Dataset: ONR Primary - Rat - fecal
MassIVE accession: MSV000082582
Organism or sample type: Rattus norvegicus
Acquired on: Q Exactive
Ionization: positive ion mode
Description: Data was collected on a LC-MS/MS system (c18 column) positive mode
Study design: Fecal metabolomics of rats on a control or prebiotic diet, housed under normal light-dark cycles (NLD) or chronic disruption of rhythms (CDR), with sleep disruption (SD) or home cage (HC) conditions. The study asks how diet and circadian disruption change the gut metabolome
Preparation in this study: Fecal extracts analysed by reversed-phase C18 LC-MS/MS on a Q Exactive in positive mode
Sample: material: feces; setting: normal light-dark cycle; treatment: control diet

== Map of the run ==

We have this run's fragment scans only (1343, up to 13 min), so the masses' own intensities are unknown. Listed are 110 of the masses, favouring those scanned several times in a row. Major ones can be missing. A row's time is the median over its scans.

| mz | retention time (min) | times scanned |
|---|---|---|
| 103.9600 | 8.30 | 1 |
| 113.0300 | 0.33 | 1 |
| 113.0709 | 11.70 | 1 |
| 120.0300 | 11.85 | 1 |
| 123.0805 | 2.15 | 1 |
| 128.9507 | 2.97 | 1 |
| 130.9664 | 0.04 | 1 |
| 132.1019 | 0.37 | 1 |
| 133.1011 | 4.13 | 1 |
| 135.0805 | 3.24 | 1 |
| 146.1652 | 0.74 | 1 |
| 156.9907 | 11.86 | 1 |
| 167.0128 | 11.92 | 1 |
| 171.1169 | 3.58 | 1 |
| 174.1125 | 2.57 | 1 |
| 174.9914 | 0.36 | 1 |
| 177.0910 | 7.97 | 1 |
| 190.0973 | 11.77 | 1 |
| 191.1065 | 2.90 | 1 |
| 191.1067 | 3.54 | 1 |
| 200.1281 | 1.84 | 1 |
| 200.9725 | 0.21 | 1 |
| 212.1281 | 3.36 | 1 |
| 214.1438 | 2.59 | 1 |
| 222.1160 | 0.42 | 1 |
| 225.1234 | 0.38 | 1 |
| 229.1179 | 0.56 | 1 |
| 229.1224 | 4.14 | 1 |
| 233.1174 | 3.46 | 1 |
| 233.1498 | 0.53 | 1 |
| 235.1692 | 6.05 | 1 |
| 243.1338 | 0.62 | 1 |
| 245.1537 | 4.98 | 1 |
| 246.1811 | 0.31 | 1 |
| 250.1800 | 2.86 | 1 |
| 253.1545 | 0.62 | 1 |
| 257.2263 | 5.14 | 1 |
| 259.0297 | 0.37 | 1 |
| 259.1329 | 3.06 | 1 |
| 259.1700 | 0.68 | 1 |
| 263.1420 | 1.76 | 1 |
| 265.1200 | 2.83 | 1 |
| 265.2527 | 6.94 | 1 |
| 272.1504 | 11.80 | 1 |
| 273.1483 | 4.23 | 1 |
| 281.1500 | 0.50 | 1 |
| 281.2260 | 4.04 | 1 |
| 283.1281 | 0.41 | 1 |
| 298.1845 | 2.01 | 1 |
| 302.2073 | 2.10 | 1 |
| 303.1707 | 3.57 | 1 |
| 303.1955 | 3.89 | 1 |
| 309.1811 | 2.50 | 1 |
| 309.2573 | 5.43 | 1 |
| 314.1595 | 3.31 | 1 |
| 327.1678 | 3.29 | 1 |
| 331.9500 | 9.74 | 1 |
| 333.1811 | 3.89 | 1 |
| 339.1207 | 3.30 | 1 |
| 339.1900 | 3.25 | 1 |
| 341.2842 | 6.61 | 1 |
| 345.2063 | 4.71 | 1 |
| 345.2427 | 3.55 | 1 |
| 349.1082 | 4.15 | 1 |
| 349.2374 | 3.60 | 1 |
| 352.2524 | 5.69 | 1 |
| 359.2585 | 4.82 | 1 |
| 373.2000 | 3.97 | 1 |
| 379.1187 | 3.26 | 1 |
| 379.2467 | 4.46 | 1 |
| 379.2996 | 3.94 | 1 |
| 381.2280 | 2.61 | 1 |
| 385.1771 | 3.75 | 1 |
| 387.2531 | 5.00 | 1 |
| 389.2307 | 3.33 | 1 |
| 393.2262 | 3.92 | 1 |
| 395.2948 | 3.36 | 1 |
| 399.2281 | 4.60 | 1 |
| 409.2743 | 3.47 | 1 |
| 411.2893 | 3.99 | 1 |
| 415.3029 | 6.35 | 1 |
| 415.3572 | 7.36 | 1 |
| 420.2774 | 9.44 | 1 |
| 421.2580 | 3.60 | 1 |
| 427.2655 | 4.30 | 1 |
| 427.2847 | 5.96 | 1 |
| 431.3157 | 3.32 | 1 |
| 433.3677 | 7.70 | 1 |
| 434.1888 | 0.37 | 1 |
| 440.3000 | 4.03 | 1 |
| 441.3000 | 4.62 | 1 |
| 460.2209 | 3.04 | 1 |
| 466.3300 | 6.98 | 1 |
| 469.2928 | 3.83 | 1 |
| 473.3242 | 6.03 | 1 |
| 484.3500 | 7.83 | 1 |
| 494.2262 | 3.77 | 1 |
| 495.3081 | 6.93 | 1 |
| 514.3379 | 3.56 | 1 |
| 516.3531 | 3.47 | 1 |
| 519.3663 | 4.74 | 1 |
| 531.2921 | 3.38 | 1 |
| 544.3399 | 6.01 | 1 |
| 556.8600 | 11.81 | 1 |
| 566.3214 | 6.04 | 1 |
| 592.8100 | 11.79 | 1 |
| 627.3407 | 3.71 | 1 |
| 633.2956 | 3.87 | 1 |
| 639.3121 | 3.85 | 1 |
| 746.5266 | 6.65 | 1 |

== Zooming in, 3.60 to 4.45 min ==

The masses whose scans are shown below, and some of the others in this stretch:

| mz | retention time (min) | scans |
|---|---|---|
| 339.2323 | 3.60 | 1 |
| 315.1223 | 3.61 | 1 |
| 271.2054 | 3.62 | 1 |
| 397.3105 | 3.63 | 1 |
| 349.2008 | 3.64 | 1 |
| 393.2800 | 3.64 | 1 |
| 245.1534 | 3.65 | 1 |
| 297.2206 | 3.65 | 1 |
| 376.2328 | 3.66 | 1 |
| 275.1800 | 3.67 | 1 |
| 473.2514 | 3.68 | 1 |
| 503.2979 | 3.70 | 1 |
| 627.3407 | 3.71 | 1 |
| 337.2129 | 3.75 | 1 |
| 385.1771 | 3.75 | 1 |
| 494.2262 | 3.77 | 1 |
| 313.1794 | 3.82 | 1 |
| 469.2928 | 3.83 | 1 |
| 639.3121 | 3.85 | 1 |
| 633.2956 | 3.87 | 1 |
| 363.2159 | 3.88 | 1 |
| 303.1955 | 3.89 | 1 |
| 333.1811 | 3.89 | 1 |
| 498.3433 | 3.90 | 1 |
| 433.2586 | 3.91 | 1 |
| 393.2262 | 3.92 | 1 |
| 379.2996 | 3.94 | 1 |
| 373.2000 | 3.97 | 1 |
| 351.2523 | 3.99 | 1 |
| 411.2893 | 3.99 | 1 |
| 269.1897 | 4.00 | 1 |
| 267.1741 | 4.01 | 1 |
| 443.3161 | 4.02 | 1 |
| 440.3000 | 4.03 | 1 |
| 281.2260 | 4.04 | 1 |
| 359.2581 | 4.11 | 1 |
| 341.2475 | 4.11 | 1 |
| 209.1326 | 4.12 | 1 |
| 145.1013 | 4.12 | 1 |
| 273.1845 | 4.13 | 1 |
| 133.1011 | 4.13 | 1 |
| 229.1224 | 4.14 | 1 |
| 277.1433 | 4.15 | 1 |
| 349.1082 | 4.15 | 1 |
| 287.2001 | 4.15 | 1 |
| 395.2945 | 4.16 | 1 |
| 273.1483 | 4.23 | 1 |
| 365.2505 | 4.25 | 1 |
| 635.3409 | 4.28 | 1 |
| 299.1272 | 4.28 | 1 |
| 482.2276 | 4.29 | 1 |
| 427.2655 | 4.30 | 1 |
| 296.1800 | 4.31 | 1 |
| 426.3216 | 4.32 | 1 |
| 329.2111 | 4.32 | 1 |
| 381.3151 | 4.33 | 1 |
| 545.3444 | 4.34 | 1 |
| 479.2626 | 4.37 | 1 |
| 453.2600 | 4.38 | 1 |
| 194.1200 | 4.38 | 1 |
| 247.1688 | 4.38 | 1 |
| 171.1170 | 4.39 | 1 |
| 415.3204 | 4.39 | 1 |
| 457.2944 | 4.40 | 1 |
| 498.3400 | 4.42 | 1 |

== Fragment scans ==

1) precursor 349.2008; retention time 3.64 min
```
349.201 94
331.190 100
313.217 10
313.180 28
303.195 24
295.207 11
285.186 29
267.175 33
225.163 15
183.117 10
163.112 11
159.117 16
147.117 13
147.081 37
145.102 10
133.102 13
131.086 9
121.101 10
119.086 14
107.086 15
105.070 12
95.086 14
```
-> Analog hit: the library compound | CC1C2=CC(=O)OC2(O)CC2C1C(O)CC1C(C)(CO)CCCC21C | [M+H]+ | delta -2.0157 | -H2. So [M+H]+ of C20H28O5. The formula is firmer than the structure.
Annotated peaks: 95.086 C7H11+ | 105.070 C8H9+ | 107.086 C8H11+ | 119.086 C9H11+ | 121.101 C9H13+ | 131.086 C10H11+ | 133.102 C10H13+ | 145.102 C11H13+ | 147.081 C10H11O+ | 147.117 C11H15+ | 159.117 C12H15+ | 183.117 C14H15+ | 267.175 C19H23O+ | 285.186 C19H25O2+ (CH2O2 + H2O lost) | 303.195 C19H27O3+ (CH2O2 lost) | 313.180 C20H25O3+ (2 H2O lost) | 331.190 C20H27O4+ (H2O lost) | 349.201 C20H29O5+ (precursor)

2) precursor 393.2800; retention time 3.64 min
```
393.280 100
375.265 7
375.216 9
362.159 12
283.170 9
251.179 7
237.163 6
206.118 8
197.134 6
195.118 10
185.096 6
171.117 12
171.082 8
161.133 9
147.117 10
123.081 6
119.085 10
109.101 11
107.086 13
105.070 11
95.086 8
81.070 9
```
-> Ion formula probably C27H37O2+. Possibly formed in the source.
Annotated peaks: 81.070 C6H9+ | 95.086 C7H11+ | 105.070 C8H9+ | 107.086 C8H11+ | 109.101 C8H13+ | 119.085 C9H11+ | 123.081 C8H11O+ | 147.117 C11H15+ | 161.133 C12H17+ | 171.082 C12H11O+ | 171.117 C13H15+ | 185.096 C13H13O+ | 195.118 C15H15+ | 251.179 C19H23+ | 283.170 C19H23O2+ | 393.280 C27H37O2+ (precursor)

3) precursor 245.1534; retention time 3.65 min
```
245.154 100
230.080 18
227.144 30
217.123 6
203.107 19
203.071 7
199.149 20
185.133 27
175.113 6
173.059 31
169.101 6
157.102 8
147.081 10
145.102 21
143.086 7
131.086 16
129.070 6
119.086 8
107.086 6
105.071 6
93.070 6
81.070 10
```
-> Precursor loses H2O to 227.144, C3H6 to 203.107, CH2O2 to 199.149, C2H4O2 to 185.133. Small ions: 157.102 C12H13+, 145.102 C11H13+, 143.086 C11H11+, 131.086 C10H11+, 129.070 C10H9+, 119.086 C9H11+, 107.086 C8H11+, 105.071 C8H9+, 93.070 C7H9+, 81.070 C6H9+. No formula scored well. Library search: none.

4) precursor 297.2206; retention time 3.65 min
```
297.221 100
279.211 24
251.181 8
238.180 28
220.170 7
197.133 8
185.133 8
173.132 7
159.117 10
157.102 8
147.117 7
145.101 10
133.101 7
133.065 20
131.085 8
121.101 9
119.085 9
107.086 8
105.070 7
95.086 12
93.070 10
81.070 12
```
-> Ion formula probably C21H29O+. This scan alone may not settle the call.
Annotated peaks: 81.070 C6H9+ | 93.070 C7H9+ | 95.086 C7H11+ | 105.070 C8H9+ | 107.086 C8H11+ | 119.085 C9H11+ | 121.101 C9H13+ | 131.085 C10H11+ | 133.065 C9H9O+ | 133.101 C10H13+ | 145.101 C11H13+ | 147.117 C11H15+ | 157.102 C12H13+ | 159.117 C12H15+ | 173.132 C13H17+ | 185.133 C14H17+ | 197.133 C15H17+ | 279.211 C21H27+ (H2O lost) | 297.221 C21H29O+ (precursor)

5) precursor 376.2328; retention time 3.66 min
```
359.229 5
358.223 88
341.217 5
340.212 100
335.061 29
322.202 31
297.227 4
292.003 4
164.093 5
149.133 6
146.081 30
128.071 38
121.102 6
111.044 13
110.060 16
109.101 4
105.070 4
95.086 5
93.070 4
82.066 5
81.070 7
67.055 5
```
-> Ion C18H34NO7+, likely [M+H]+ of C18H33NO7; structure open.
Annotated peaks: 67.055 C5H7+ | 81.070 C6H9+ | 82.066 C5H8N+ | 93.070 C7H9+ | 95.086 C7H11+ | 105.070 C8H9+ | 109.101 C8H13+ | 110.060 C6H8NO+ | 111.044 C6H7O2+ | 121.102 C9H13+ | 128.071 C6H10NO2+ | 146.081 C6H12NO3+ | 149.133 C11H17+ | 164.093 C6H14NO4+ | 322.202 C18H28NO4+ (3 H2O lost) | 340.212 C18H30NO5+ (2 H2O lost) | 358.223 C18H32NO6+ (H2O lost)

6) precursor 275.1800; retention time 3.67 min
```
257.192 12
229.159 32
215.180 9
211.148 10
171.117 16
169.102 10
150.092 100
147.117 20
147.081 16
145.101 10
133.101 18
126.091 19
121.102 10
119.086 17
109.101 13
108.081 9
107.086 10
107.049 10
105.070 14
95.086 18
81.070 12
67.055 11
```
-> Small ions: 171.117 C13H15+, 169.102 C13H13+, 145.101 C11H13+, 119.086 C9H11+, 109.101 C8H13+, 105.070 C8H9+, 95.086 C7H11+, 81.070 C6H9+, 67.055 C5H7+. No formula scored well. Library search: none.

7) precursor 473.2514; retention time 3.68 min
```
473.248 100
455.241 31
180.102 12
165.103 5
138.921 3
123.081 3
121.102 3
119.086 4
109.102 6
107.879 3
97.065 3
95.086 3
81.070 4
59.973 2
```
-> Precursor loses H2O to 455.241. Small ions: 121.102 C9H13+, 119.086 C9H11+, 109.102 C8H13+, 97.065 C6H9O+, 95.086 C7H11+, 81.070 C6H9+. No formula scored well. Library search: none.

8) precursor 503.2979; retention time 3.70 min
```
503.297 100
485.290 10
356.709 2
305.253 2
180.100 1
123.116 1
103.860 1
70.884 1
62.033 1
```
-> Ion C27H44NaO7+, likely [M+Na]+ of C27H44O7; structure open.
Possible structures for C27H44O7 [M+Na]+ (probability): Ecdysterone, CC(C)(O)CCC(O)C(C)(O)C1CCC2(O)C3=CC(=O)C4CC(O)C(O)CC4(C)C3CCC12C 0.33 | Ajugasterone C, CC(C)CCC(O)C(C)(O)C1CCC2(O)C3=CC(=O)C4CC(O)C(O)CC4(C)C3C(O)CC12C 0.04 | 25S-Inokosterone, CC(CO)CCC(O)C(C)(O)C1CCC2(O)C3=CC(=O)C4CC(O)C(O)CC4(C)C3CCC12C 0.04 | something else 0.59
Annotated peaks: 123.116 C9H15+ | 485.290 C27H42NaO6+ (H2O lost) | 503.297 C27H44NaO7+ (precursor)

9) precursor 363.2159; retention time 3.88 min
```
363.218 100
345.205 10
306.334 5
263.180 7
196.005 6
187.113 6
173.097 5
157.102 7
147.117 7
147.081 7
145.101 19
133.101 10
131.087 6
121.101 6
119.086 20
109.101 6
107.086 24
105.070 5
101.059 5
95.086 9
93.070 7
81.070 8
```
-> The ion is C21H31O5+.
Annotated peaks: 81.070 C6H9+ | 93.070 C7H9+ | 95.086 C7H11+ | 101.059 C5H9O2+ | 105.070 C8H9+ | 107.086 C8H11+ | 109.101 C8H13+ | 119.086 C9H11+ | 121.101 C9H13+ | 131.087 C10H11+ | 133.101 C10H13+ | 145.101 C11H13+ | 147.081 C10H11O+ | 147.117 C11H15+ | 157.102 C12H13+ | 173.097 C12H13O+ | 187.113 C13H15O+ | 263.180 C20H23+ | 345.205 C21H29O4+ (H2O lost) | 363.218 C21H31O5+ (precursor)

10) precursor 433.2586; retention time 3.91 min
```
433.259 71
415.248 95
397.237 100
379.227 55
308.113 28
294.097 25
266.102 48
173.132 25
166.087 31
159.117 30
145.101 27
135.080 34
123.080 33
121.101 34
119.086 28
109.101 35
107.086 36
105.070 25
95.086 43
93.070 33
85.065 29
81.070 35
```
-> The ion is C25H37O6+.
Annotated peaks: 81.070 C6H9+ | 85.065 C5H9O+ | 93.070 C7H9+ | 95.086 C7H11+ | 105.070 C8H9+ | 107.086 C8H11+ | 109.101 C8H13+ | 119.086 C9H11+ | 121.101 C9H13+ | 123.080 C8H11O+ | 135.080 C9H11O+ | 145.101 C11H13+ | 159.117 C12H15+ | 173.132 C13H17+ | 379.227 C25H31O3+ (3 H2O lost) | 397.237 C25H33O4+ (2 H2O lost) | 415.248 C25H35O5+ (H2O lost) | 433.259 C25H37O6+ (precursor)

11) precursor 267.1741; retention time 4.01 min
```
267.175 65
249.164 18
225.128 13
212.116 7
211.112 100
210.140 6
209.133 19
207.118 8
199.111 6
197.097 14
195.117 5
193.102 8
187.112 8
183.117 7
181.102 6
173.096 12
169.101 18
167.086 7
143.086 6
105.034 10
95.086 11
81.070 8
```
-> The ion is C19H23O+.
Annotated peaks: 81.070 C6H9+ | 95.086 C7H11+ | 105.034 C7H5O+ | 143.086 C11H11+ | 167.086 C13H11+ | 169.101 C13H13+ (C6H10O lost) | 173.096 C12H13O+ (C7H10 lost) | 181.102 C14H13+ (C5H10O lost) | 183.117 C14H15+ (C5H8O lost) | 187.112 C13H15O+ (C6H8 lost) | 193.102 C15H13+ (C4H10O lost) | 195.117 C15H15+ (C4H8O lost) | 197.097 C14H13O+ (C5H10 lost) | 199.111 C14H15O+ (C5H8 lost) | 207.118 C16H15+ (C3H8O lost) | 209.133 C16H17+ (C3H6O lost) | 211.112 C15H15O+ (C4H8 lost) | 225.128 C16H17O+ (C3H6 lost) | 249.164 C19H21+ (H2O lost) | 267.175 C19H23O+ (precursor)

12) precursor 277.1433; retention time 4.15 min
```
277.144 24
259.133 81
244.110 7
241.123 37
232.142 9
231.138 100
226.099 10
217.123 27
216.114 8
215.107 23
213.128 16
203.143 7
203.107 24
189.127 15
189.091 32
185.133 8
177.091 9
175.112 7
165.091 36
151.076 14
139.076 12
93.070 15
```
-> Ion C16H21O4+, likely [M+H]+ of C16H20O4; structure open.
Possible structures (probability): CC1=C(C)C(=O)C(CCC2(C)CCC(=O)O2)=C(C)C1=O as [M+H]+ 0.21 | CC(=CCC1=C(C)C(=O)C(C)=C(C)C1=O)CCC(=O)O as [M+H]+ 0.16 | Tocopheronic acid, CC1=C(C)C(=O)C(CCC(C)(O)CCC(=O)O)=C(C)C1=O as [M+H-H2O]+ 0.07 | something else 0.56
Annotated peaks: 93.070 C7H9+ | 139.076 C8H11O2+ | 151.076 C9H11O2+ | 165.091 C10H13O2+ | 175.112 C12H15O+ | 177.091 C11H13O2+ | 185.133 C14H17+ (C2H4O4 lost) | 189.091 C12H13O2+ (C4H8O2 lost) | 189.127 C13H17O+ (C3H4O3 lost) | 203.107 C13H15O2+ (C3H6O2 lost) | 203.143 C14H19O+ (C2H2O3 lost) | 213.128 C15H17O+ (CH2O2 + H2O lost) | 215.107 C14H15O2+ (C2H6O2 lost) | 217.123 C14H17O2+ (C2H4O2 lost) | 226.099 C15H14O2+• | 231.138 C15H19O2+ (CH2O2 lost) | 241.123 C16H17O2+ (2 H2O lost) | 259.133 C16H19O3+ (H2O lost) | 277.144 C16H21O4+ (precursor)

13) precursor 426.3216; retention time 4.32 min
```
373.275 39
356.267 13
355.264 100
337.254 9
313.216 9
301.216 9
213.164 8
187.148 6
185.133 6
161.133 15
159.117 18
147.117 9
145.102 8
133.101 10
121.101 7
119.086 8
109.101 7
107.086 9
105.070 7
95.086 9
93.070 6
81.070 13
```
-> [M+NH4]+ of C24H40O5, probably Muricholic acid, CC(CCC(=O)O)C1CCC2C3C(O)C(O)C4CC(O)CCC4(C)C3CCC12C.
Possible structures for C24H40O5 [M+NH4]+ (probability): Muricholic acid, CC(CCC(=O)O)C1CCC2C3C(O)C(O)C4CC(O)CCC4(C)C3CCC12C 0.72 | CC(CCC(=O)O)C1CCC2C3C(O)CC4CC(O)CCC4(C)C3C(O)CC12C 0.05 | something else 0.23
Annotated peaks: 81.070 C6H9+ | 93.070 C7H9+ | 95.086 C7H11+ | 105.070 C8H9+ | 107.086 C8H11+ | 109.101 C8H13+ | 119.086 C9H11+ | 121.101 C9H13+ | 133.101 C10H13+ | 145.102 C11H13+ | 147.117 C11H15+ | 159.117 C12H15+ | 161.133 C12H17+ | 185.133 C14H17+ | 187.148 C14H19+ | 213.164 C16H21+ | 313.216 C21H29O2+ | 337.254 C24H33O+ | 355.264 C24H35O2+ | 373.275 C24H37O3+ (2 H2O + NH3 lost)

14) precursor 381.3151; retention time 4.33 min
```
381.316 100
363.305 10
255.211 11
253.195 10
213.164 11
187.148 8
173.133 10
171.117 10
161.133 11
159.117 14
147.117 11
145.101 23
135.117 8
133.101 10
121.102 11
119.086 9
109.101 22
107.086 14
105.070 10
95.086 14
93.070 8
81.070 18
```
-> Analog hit: 24-oxocholesterol (LMST01010133) | CC(C)C(=O)CCC(C)C1CCC2C3CC=C4CC(O)CCC4(C)C3CCC12C | [M+H-H2O]+ | delta -2.0157 | -H2. That gives C27H41O+. The formula is firmer than the structure.
Annotated peaks: 81.070 C6H9+ | 93.070 C7H9+ | 95.086 C7H11+ | 105.070 C8H9+ | 107.086 C8H11+ | 109.101 C8H13+ | 119.086 C9H11+ | 121.102 C9H13+ | 133.101 C10H13+ | 135.117 C10H15+ | 145.101 C11H13+ | 147.117 C11H15+ | 159.117 C12H15+ | 161.133 C12H17+ | 171.117 C13H15+ | 173.133 C13H17+ | 187.148 C14H19+ | 213.164 C16H21+ | 253.195 C19H25+ | 255.211 C19H27+ | 363.305 C27H39+ (H2O lost) | 381.316 C27H41O+ (precursor)

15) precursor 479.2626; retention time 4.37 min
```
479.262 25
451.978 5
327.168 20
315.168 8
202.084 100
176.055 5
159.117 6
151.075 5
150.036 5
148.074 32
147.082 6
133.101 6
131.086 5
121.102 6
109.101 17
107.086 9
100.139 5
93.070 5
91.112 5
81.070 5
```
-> Small ions: 159.117 C12H15+, 133.101 C10H13+, 121.102 C9H13+, 109.101 C8H13+, 107.086 C8H11+, 93.070 C7H9+. No formula scored well. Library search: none.

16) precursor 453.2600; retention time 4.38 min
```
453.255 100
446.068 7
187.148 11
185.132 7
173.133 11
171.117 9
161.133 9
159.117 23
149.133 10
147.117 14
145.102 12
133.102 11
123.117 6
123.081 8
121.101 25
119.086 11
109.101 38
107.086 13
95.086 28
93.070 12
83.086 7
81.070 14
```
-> Comes out with scan 13, and together they fit one molecule, C24H40O5, as [M+NH4]+ there and [M+2Na-H]+ here. From this scan alone: Small ions: 173.133 C13H17+, 171.117 C13H15+, 161.133 C12H17+, 159.117 C12H15+, 149.133 C11H17+, 147.117 C11H15+, 145.102 C11H13+, 133.102 C10H13+, 123.117 C9H15+, 123.081 C8H11O+, 121.101 C9H13+, 119.086 C9H11+, 109.101 C8H13+, 107.086 C8H11+, 95.086 C7H11+, 93.070 C7H9+, 83.086 C6H11+, 81.070 C6H9+. Formula candidates: C21H42O8P+ 0.11. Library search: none.

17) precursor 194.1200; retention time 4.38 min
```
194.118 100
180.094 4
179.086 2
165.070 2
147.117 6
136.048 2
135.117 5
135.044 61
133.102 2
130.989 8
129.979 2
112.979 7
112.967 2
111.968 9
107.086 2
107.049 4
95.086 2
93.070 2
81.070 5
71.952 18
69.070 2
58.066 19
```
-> Ion C11H16NO2+, likely [M+H]+ of C11H15NO2; structure open.
Annotated peaks: 58.066 C3H8N+ | 81.070 C6H9+ | 107.049 C7H7O+ (C4H9NO lost) | 135.044 C8H7O2+ (C3H9N lost) | 135.117 C10H15+ (CHNO2 lost) | 194.118 C11H16NO2+ (precursor)

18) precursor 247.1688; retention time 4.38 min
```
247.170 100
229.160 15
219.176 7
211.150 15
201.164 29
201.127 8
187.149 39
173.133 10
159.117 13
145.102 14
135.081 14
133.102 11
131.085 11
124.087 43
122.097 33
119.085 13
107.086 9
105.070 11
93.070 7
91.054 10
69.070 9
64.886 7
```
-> The ion is C16H23O2+.
Annotated peaks: 69.070 C5H9+ | 91.054 C7H7+ | 93.070 C7H9+ | 105.070 C8H9+ | 107.086 C8H11+ | 119.085 C9H11+ | 131.085 C10H11+ | 133.102 C10H13+ | 135.081 C9H11O+ | 145.102 C11H13+ | 159.117 C12H15+ (C4H8O2 lost) | 173.133 C13H17+ (C3H6O2 lost) | 187.149 C14H19+ (C2H4O2 lost) | 201.127 C14H17O+ (C2H6O lost) | 201.164 C15H21+ (CH2O2 lost) | 229.160 C16H21O+ (H2O lost) | 247.170 C16H23O2+ (precursor)

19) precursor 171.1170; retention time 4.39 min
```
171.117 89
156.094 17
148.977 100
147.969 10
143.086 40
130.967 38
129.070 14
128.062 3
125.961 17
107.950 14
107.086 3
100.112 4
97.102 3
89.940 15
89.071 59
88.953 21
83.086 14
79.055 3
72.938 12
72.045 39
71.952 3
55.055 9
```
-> The ion is C13H15+. This scan alone may not settle the call. Much of the strong signal is not assigned to this ion.

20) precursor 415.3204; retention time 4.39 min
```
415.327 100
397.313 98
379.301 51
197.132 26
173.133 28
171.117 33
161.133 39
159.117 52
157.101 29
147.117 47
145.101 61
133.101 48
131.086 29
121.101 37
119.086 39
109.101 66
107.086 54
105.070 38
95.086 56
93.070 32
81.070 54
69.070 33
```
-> Precursor loses 2 H2O to 379.301. Small ions: 173.133 C13H17+, 171.117 C13H15+, 161.133 C12H17+, 159.117 C12H15+, 157.101 C12H13+, 147.117 C11H15+, 145.101 C11H13+, 133.101 C10H13+, 131.086 C10H11+, 121.101 C9H13+, 119.086 C9H11+, 109.101 C8H13+, 107.086 C8H11+, 105.070 C8H9+, 95.086 C7H11+, 93.070 C7H9+, 81.070 C6H9+, 69.070 C5H9+. No formula scored well. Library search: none.

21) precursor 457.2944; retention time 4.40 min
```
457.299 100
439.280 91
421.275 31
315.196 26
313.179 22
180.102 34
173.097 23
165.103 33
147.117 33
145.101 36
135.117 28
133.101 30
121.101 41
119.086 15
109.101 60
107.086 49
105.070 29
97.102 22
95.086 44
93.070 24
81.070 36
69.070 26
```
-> Precursor loses 2 H2O to 421.275. Small ions: 165.103 C9H13N2O+, 147.117 C11H15+, 145.101 C11H13+, 135.117 C10H15+, 133.101 C10H13+, 121.101 C9H13+, 119.086 C9H11+, 109.101 C8H13+, 107.086 C8H11+, 105.070 C8H9+, 97.102 C7H13+, 95.086 C7H11+, 93.070 C7H9+, 81.070 C6H9+, 69.070 C5H9+. No formula scored well. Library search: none.

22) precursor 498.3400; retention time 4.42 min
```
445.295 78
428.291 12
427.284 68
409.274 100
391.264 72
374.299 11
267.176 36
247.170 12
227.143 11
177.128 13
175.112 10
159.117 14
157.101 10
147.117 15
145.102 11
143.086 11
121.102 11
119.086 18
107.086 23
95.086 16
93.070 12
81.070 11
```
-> Ion C27H48NO7+, likely [M+NH4]+ of C27H44O7; structure open.
Possible structures for C27H44O7 [M+NH4]+ (probability): CC(C)CC1(O)CC(C)C2C1C(=O)C1C3C(O)C(O)C4CC(O)C(O)C(O)C4(C)C3CCC12C 0.19 | something else 0.81
Annotated peaks: 81.070 C6H9+ | 93.070 C7H9+ | 95.086 C7H11+ | 107.086 C8H11+ | 119.086 C9H11+ | 121.102 C9H13+ | 143.086 C11H11+ | 145.102 C11H13+ | 147.117 C11H15+ | 157.101 C12H13+ | 159.117 C12H15+ | 175.112 C12H15O+ | 177.128 C12H17O+ | 227.143 C16H19O+ | 247.170 C16H23O2+ | 267.176 C19H23O+ | 409.274 C27H37O3+ | 427.284 C27H39O4+ | 445.295 C27H41O5+ (2 H2O + NH3 lost)

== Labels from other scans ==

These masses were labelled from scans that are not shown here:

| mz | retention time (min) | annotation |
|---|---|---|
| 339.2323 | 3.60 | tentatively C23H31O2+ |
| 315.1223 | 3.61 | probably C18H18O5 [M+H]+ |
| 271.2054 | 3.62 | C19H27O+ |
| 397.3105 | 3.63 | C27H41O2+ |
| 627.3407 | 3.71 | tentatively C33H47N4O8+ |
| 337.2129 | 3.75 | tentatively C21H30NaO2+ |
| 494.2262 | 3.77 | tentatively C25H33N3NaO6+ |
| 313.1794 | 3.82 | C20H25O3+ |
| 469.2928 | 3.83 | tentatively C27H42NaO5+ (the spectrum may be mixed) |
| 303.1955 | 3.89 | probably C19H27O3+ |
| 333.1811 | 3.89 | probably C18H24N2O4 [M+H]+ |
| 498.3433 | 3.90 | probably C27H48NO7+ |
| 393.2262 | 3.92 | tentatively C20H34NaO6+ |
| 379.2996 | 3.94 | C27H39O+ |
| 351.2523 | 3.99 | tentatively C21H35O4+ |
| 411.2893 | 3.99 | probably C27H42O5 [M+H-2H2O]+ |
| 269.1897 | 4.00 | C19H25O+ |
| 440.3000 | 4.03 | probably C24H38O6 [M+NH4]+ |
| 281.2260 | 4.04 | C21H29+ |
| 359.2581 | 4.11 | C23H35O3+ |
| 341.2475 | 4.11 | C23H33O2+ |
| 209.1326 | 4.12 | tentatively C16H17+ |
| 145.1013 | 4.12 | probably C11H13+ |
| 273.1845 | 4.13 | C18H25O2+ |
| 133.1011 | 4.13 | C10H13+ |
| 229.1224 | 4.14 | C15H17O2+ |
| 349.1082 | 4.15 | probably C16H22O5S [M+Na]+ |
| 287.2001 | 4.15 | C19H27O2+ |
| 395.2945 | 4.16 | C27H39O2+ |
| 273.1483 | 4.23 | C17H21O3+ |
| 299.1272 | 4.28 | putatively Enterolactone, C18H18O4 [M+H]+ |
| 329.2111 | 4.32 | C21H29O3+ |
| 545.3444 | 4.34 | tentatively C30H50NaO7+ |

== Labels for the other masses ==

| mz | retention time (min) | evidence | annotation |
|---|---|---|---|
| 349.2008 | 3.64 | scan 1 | probably C20H28O5 [M+H]+ |
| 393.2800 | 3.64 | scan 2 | tentatively C27H37O2+ |
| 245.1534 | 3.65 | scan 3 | unlabelled |
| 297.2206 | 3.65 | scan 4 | tentatively C21H29O+ |
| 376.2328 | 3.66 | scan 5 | probably C18H33NO7 [M+H]+ |
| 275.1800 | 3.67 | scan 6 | unlabelled |
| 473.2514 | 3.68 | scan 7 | unlabelled |
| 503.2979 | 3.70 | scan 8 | probably C27H44O7 [M+Na]+ |
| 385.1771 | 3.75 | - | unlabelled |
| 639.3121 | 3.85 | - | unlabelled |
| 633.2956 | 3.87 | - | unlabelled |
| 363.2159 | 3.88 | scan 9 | C21H31O5+ |
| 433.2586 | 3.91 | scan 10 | C25H37O6+ |
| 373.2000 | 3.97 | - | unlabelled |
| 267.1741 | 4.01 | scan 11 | C19H23O+ |
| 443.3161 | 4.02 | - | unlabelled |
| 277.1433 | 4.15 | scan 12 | probably C16H20O4 [M+H]+ |
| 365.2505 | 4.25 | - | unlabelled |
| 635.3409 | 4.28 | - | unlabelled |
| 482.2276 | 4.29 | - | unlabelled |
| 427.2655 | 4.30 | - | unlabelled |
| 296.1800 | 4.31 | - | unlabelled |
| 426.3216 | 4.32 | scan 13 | likely Muricholic acid, C24H40O5 [M+NH4]+ |
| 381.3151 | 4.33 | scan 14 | C27H41O+ |
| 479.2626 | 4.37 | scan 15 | unlabelled |
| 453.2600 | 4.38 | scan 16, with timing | probably [M+2Na-H]+ of the molecule that gives 426.3216 (likely Muricholic acid) |
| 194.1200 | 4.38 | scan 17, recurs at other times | probably C11H15NO2 [M+H]+ (perhaps background, or a peak's tail) |
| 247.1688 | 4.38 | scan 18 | C16H23O2+ |
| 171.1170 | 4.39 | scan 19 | probably C13H15+ (the spectrum may be mixed) |
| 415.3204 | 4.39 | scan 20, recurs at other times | unlabelled (perhaps background, or a peak's tail) |
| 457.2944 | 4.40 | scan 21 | unlabelled |
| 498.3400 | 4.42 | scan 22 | probably C27H44O7 [M+NH4]+ |

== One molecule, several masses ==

- At 4.32 min, 2 masses probably come from one molecule, likely Muricholic acid (C24H40O5): 426.3216 [M+NH4]+ and 453.2600 [M+2Na-H]+.